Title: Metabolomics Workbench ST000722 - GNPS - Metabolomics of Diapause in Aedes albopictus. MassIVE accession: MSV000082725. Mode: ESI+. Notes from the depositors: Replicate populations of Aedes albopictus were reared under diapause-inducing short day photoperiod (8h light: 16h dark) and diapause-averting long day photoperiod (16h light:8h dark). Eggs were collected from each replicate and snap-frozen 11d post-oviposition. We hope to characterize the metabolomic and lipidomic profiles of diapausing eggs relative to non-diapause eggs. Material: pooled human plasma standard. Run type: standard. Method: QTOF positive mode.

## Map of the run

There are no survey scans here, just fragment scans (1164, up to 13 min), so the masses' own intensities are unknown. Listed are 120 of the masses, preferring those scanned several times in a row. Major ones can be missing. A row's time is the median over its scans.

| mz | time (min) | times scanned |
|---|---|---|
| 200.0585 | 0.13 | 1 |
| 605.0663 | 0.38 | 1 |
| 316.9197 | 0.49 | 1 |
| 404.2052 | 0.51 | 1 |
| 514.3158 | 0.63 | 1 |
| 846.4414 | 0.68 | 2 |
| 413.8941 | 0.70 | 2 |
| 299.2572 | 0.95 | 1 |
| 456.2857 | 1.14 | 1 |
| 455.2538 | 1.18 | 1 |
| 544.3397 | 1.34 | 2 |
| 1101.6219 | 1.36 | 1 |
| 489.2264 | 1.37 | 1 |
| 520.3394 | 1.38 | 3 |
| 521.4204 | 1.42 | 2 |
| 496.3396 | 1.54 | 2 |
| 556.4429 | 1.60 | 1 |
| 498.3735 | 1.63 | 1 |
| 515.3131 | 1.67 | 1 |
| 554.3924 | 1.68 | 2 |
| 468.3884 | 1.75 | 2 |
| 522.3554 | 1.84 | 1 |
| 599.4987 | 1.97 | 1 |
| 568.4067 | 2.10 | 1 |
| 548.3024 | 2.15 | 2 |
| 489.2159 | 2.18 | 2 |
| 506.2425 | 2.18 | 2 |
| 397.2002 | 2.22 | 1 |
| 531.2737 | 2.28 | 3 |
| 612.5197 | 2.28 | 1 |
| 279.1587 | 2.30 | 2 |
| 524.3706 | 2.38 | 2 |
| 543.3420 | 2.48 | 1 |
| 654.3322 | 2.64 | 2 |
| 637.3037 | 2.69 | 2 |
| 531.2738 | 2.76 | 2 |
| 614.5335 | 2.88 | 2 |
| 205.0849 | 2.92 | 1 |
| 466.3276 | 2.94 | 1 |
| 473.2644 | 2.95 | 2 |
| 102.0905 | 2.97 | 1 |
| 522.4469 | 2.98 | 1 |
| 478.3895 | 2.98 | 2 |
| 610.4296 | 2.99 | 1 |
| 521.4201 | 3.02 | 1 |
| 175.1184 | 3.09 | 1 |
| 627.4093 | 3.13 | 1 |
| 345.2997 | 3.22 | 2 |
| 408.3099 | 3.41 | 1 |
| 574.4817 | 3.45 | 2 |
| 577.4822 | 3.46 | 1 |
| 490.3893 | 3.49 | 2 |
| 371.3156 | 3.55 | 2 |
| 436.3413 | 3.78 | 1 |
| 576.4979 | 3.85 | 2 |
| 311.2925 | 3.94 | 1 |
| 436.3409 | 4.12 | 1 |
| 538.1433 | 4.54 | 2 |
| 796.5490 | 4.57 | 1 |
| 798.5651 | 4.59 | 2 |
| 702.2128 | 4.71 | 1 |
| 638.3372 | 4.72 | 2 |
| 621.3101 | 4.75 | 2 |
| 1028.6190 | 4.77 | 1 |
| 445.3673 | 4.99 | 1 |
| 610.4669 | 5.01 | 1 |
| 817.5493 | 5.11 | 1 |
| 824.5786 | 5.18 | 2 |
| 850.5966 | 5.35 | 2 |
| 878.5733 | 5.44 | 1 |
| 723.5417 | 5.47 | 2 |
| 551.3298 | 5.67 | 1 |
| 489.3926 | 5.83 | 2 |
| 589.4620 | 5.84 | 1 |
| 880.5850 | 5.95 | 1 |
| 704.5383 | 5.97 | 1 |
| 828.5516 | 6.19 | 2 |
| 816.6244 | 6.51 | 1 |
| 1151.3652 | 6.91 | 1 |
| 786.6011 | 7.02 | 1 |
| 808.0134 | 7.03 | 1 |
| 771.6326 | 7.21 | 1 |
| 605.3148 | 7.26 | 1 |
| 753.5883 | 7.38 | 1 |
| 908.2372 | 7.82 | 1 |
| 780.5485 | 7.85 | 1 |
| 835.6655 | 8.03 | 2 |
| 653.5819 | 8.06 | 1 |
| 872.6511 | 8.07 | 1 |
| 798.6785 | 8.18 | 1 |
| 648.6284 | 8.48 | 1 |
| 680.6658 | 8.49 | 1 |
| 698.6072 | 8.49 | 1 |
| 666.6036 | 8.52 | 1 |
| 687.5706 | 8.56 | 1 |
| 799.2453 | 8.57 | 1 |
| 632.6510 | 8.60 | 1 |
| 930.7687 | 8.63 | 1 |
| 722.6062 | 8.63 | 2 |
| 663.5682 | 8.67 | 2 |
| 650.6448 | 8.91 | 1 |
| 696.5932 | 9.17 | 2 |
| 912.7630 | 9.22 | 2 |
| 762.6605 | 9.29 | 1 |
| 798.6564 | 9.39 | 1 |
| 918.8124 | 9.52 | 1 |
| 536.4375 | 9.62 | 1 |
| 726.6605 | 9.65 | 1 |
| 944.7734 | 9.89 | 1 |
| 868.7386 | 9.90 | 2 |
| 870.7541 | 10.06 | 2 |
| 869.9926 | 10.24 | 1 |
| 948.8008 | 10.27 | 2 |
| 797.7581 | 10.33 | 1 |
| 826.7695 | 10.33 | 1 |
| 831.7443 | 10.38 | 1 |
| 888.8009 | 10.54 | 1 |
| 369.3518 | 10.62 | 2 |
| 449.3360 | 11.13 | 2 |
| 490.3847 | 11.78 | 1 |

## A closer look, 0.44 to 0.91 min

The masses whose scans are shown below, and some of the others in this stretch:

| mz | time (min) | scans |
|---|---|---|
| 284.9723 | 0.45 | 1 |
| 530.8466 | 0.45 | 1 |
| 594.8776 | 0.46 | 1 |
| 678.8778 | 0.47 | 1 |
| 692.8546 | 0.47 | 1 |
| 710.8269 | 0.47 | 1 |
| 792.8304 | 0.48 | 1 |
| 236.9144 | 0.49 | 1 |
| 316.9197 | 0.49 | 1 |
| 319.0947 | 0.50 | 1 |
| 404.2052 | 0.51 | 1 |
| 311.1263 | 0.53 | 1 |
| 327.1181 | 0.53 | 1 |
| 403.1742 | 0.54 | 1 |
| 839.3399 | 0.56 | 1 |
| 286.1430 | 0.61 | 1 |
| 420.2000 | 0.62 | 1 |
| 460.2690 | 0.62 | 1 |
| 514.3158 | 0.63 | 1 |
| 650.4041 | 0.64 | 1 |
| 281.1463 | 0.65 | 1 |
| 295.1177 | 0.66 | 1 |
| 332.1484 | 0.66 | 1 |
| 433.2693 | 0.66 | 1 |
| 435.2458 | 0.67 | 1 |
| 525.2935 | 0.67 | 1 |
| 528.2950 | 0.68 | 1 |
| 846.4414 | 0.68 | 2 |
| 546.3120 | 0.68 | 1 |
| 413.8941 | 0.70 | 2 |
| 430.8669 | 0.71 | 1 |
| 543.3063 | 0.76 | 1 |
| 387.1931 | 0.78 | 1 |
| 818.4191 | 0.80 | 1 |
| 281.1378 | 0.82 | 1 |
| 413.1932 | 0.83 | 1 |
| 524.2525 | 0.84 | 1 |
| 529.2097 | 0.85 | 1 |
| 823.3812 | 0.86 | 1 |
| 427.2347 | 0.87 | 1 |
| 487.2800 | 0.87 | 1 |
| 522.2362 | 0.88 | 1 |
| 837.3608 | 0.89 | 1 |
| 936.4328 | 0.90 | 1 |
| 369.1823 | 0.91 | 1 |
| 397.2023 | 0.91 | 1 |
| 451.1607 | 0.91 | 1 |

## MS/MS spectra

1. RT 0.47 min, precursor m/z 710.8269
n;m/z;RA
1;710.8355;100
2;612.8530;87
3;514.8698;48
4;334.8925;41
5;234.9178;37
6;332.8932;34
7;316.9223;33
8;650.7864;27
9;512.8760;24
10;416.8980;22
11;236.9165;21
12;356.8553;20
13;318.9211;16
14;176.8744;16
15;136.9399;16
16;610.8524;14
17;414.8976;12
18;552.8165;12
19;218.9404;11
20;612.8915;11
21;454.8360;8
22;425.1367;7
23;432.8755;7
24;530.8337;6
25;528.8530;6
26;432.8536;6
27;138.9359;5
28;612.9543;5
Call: Reads as salt cluster ion (C9H13O20PNa7K2+).

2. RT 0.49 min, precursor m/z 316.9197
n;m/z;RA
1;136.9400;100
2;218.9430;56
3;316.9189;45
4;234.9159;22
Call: Reads as salt cluster ion (C4H9O8PNaK2+).

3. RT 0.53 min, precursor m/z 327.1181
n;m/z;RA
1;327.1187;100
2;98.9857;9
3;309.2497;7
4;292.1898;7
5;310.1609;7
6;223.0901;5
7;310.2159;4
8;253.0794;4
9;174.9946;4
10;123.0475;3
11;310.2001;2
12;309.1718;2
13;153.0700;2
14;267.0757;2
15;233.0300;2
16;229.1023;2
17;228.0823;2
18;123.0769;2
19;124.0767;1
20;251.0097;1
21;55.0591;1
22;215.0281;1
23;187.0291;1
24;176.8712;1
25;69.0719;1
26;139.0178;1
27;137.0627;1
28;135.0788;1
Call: Tentative composition C14H19N2O7+. The call may need more than this one scan.

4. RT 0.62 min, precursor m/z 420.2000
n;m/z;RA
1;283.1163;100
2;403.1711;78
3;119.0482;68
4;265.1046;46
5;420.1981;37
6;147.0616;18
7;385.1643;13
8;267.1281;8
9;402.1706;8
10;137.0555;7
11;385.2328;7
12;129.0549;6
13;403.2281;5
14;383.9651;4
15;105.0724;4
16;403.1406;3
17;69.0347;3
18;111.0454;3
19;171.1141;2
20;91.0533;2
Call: Tentative composition C22H30NO7+. The call may need more than this one scan.
Fragment ions:
- 420.1981 = C22H30NO7+ precursor
- 385.1643 = C22H25O6+ (loss of H2O + NH3)
- 283.1163 = C14H19O6+ (loss of C8H11NO)
- 129.0549 = C6H9O3+
- 119.0482 = C8H7O+

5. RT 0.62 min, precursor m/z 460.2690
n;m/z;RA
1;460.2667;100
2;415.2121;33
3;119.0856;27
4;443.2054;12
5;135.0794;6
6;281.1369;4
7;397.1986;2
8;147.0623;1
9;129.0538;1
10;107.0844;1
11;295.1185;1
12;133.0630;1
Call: Tentative composition C26H38NO6+.
Fragment ions:
- 460.2667 = C26H38NO6+ precursor
- 415.2121 = C24H31O6+ (loss of C2H7N)
- 397.1986 = C24H29O5+
- 281.1369 = C15H21O5+ (loss of C11H17NO)
- 135.0794 = C9H11O+
- 119.0856 = C9H11+

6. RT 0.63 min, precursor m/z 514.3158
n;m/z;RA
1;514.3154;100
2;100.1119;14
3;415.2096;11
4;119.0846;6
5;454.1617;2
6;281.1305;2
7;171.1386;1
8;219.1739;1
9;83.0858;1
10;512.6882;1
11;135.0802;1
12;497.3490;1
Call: Formula candidates: C30H44NO6+, score 0.54. Assuming C30H44NO6+: fragment formulas: 415.2096 C24H31O6+, 281.1305 C22H17+, 219.1739 C15H23O+, 171.1386 C10H19O2+, 135.0802 C9H11O+, 119.0846 C9H11+, 100.1119 C6H14N+, 83.0858 C6H11+. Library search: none.

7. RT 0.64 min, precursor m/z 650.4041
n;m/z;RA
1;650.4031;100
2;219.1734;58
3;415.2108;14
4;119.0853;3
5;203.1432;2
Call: Fragments with one fitting formula: 119.0853 C9H11+. Formula candidates: C39H56NO7+, score 0.28. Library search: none.

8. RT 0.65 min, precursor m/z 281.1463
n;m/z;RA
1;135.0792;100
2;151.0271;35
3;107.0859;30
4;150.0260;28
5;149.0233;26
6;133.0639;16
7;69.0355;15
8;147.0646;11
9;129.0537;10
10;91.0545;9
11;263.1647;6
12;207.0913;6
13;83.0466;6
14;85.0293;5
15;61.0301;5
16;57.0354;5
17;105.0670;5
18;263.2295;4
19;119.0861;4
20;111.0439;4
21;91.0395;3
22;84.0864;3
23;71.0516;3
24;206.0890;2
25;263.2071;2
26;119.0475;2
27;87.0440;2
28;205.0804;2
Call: Fragments with one fitting formula: 107.0859 C8H11+. Formula: undetermined. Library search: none.

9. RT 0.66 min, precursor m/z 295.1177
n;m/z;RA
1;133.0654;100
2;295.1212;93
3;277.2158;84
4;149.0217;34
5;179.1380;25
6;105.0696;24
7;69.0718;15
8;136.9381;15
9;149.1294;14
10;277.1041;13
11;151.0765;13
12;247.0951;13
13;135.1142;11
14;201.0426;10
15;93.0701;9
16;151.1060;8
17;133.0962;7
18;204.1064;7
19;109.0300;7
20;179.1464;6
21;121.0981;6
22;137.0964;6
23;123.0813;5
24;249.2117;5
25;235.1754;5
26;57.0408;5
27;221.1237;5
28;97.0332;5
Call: Losses from the precursor: C6H10O5 to 133.0654. Fragments with one fitting formula: 137.0964 C9H13O+, 133.0962 C5H13N2O2+, 105.0696 C8H9+, 93.0701 C7H9+. Formula: undetermined. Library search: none.

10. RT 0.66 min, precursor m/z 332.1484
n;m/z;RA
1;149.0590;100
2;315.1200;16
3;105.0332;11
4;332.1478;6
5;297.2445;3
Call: Likely Diethylene glycol dibenzoate, O=C(OCCOCCOC(=O)c1ccccc1)c1ccccc1 (C18H18O5, [M+NH4]+).
Fragment ions:
- 332.1478 = C18H22NO5+ precursor
- 149.0590 = C9H9O2+ (loss of C9H13NO3)
- 105.0332 = C7H5O+ benzoyl
Candidates for C18H18O5 [M+NH4]+, with the chance of each:
- Diethylene glycol dibenzoate, O=C(OCCOCCOC(=O)c1ccccc1)c1ccccc1, p=0.87
- other, p=0.13

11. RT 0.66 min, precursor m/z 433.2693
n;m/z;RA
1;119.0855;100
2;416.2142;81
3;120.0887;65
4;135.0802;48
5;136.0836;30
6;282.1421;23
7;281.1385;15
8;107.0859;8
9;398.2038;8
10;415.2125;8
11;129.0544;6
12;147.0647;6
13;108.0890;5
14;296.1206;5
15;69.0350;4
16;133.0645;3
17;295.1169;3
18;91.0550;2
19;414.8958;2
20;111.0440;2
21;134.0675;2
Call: Fragments with one fitting formula: 119.0855 C9H11+, 107.0859 C8H11+. Formula: undetermined. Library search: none.

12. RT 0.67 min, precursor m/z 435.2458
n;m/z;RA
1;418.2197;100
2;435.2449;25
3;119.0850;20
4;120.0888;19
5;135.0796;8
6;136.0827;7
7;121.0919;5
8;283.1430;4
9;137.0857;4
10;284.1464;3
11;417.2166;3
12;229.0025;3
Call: Losses from the precursor: NH3 to 418.2197. Fragments with one fitting formula: 119.0850 C9H11+. Formula: undetermined. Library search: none.

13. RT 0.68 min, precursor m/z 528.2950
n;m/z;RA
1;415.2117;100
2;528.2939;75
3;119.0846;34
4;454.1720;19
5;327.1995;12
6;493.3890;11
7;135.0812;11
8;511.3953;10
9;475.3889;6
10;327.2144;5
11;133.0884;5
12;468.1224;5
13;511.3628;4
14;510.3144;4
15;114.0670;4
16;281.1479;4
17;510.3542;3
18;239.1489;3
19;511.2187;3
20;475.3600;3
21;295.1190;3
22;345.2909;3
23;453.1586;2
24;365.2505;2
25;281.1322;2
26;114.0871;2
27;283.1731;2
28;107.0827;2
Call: Fragments with one fitting formula: 135.0812 C9H11O+, 119.0846 C9H11+. Formula candidates: C30H42NO7+, score 0.21. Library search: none.

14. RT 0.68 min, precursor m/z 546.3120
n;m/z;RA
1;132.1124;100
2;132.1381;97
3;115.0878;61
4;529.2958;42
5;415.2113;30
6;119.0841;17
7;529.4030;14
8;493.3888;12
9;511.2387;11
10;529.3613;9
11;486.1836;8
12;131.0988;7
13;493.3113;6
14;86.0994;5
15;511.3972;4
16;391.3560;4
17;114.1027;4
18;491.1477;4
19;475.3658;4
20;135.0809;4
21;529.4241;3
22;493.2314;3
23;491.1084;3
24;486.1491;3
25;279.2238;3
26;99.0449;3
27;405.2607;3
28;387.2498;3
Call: Fragments with one fitting formula: 132.1381 C7H18NO+, 132.1124 C5H14N3O+. Formula: undetermined. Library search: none.

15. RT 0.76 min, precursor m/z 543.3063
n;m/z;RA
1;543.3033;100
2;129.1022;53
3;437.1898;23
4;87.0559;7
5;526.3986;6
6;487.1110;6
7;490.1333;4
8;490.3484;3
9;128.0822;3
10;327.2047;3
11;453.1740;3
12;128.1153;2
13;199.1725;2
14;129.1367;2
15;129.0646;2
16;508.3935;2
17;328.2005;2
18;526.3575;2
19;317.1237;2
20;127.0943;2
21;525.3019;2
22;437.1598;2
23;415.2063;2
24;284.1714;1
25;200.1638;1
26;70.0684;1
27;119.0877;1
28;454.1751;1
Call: Fragments with one fitting formula: 129.1022 C6H13N2O+, 87.0559 C3H7N2O+. Formula: undetermined. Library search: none.

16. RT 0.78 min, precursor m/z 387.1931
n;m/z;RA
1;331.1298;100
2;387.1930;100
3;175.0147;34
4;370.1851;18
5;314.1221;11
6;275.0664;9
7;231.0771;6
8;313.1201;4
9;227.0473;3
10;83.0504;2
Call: Losses from the precursor: C4H8 to 331.1298. Formula candidates: C19H32O6P+, score 0.26. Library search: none.

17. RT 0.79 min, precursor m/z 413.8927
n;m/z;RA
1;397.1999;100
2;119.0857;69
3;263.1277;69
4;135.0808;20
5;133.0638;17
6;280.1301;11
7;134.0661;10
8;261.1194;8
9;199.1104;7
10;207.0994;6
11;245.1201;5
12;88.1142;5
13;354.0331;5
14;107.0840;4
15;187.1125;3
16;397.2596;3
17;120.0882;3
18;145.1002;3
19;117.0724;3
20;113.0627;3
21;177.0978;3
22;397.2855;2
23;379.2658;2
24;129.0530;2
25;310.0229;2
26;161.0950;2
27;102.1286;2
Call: Fragments with one fitting formula: 135.0808 C9H11O+, 119.0857 C9H11+. Formula: undetermined. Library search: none.

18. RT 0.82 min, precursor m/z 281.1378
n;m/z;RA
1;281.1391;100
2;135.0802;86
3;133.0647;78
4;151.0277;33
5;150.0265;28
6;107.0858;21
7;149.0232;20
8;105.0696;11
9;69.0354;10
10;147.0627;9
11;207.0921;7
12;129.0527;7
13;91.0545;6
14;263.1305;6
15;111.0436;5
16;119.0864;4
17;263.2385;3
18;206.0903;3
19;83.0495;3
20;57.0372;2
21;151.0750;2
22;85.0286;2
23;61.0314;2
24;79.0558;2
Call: Likely formula C15H20O5 ([M+H]+, ion C15H21O5+).
Fragment ions:
- 281.1391 = C15H21O5+ precursor
- 149.0232 = C8H5O3+ (loss of C7H16O2)
- 135.0802 = C9H11O+ (loss of C6H10O4)
- 133.0647 = C9H9O+ (loss of C6H12O4)
- 111.0436 = C6H7O2+ (loss of C9H14O3)
- 107.0858 = C8H11+ (loss of C7H10O5)
- 105.0696 = C8H9+ (loss of C7H12O5)
- 91.0545 = C7H7+ (loss of C8H14O5)

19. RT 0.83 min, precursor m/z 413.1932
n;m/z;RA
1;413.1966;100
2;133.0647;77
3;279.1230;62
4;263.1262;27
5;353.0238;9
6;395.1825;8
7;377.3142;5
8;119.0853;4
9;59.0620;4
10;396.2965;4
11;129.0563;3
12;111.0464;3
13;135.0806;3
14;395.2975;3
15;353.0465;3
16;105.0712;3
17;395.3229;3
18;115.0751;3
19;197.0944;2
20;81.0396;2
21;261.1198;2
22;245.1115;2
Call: Likely formula C24H28O6 ([M+H]+, ion C24H29O6+).
Fragment ions:
- 413.1966 = C24H29O6+ precursor
- 395.1825 = C24H27O5+ (loss of H2O)
- 279.1230 = C15H19O5+ (loss of C9H10O)
- 263.1262 = C15H19O4+ (loss of C9H10O2)
- 135.0806 = C9H11O+
- 133.0647 = C9H9O+
- 119.0853 = C9H11+

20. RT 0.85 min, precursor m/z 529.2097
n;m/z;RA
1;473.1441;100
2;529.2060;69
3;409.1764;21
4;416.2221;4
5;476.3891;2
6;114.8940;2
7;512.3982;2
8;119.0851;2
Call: Formula candidates: C32H30N2NaO4+, score 0.69. The first would be C32H30N2O4 as [M+Na]+. Assuming C32H30N2NaO4+: fragments: 473.1441 C28H22N2NaO4+, 409.1764 C26H26NaO3+. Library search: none.

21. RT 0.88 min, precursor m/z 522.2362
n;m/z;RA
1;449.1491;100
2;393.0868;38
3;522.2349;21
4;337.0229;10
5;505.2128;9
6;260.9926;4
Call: Formula candidates: C23H42NO8P2+, score 0.11. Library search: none.

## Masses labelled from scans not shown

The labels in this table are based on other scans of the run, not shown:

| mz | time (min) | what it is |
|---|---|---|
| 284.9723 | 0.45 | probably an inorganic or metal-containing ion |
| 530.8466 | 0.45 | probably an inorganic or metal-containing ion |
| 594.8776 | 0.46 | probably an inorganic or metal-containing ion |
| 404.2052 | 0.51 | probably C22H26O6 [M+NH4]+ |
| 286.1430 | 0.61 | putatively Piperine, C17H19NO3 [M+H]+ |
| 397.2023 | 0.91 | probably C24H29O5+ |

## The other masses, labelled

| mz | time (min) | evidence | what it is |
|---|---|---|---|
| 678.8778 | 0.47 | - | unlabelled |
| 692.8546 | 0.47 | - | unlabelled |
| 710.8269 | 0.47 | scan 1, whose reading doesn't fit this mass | unlabelled |
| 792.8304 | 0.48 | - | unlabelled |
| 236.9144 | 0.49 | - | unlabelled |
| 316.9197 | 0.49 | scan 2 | probably a salt cluster ion |
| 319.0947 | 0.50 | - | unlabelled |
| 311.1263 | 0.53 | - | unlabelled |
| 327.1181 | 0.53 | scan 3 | tentatively C14H19N2O7+ |
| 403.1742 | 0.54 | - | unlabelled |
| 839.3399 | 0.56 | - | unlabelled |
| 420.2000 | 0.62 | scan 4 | tentatively C22H30NO7+ |
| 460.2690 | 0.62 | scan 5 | tentatively C26H38NO6+ |
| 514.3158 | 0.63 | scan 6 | unlabelled |
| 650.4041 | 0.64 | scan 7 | unlabelled |
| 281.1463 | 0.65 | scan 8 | unlabelled |
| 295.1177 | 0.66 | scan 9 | unlabelled |
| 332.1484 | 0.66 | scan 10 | likely Diethylene glycol dibenzoate, C18H18O5 [M+NH4]+, usually a lab contaminant |
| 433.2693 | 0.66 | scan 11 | unlabelled |
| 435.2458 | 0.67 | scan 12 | unlabelled |
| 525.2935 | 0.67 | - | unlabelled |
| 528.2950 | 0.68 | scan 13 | unlabelled |
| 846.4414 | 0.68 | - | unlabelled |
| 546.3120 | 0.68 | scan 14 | unlabelled |
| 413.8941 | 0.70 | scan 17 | unlabelled |
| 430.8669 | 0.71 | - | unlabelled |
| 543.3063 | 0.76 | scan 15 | unlabelled |
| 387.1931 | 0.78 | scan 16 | unlabelled |
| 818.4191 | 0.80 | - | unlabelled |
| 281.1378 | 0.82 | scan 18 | probably C15H20O5 [M+H]+ |
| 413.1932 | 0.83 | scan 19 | probably C24H28O6 [M+H]+ |
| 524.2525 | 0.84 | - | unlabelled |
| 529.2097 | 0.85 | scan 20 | unlabelled |
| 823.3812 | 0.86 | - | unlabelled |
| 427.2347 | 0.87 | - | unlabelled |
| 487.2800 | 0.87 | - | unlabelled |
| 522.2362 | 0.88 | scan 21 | unlabelled |
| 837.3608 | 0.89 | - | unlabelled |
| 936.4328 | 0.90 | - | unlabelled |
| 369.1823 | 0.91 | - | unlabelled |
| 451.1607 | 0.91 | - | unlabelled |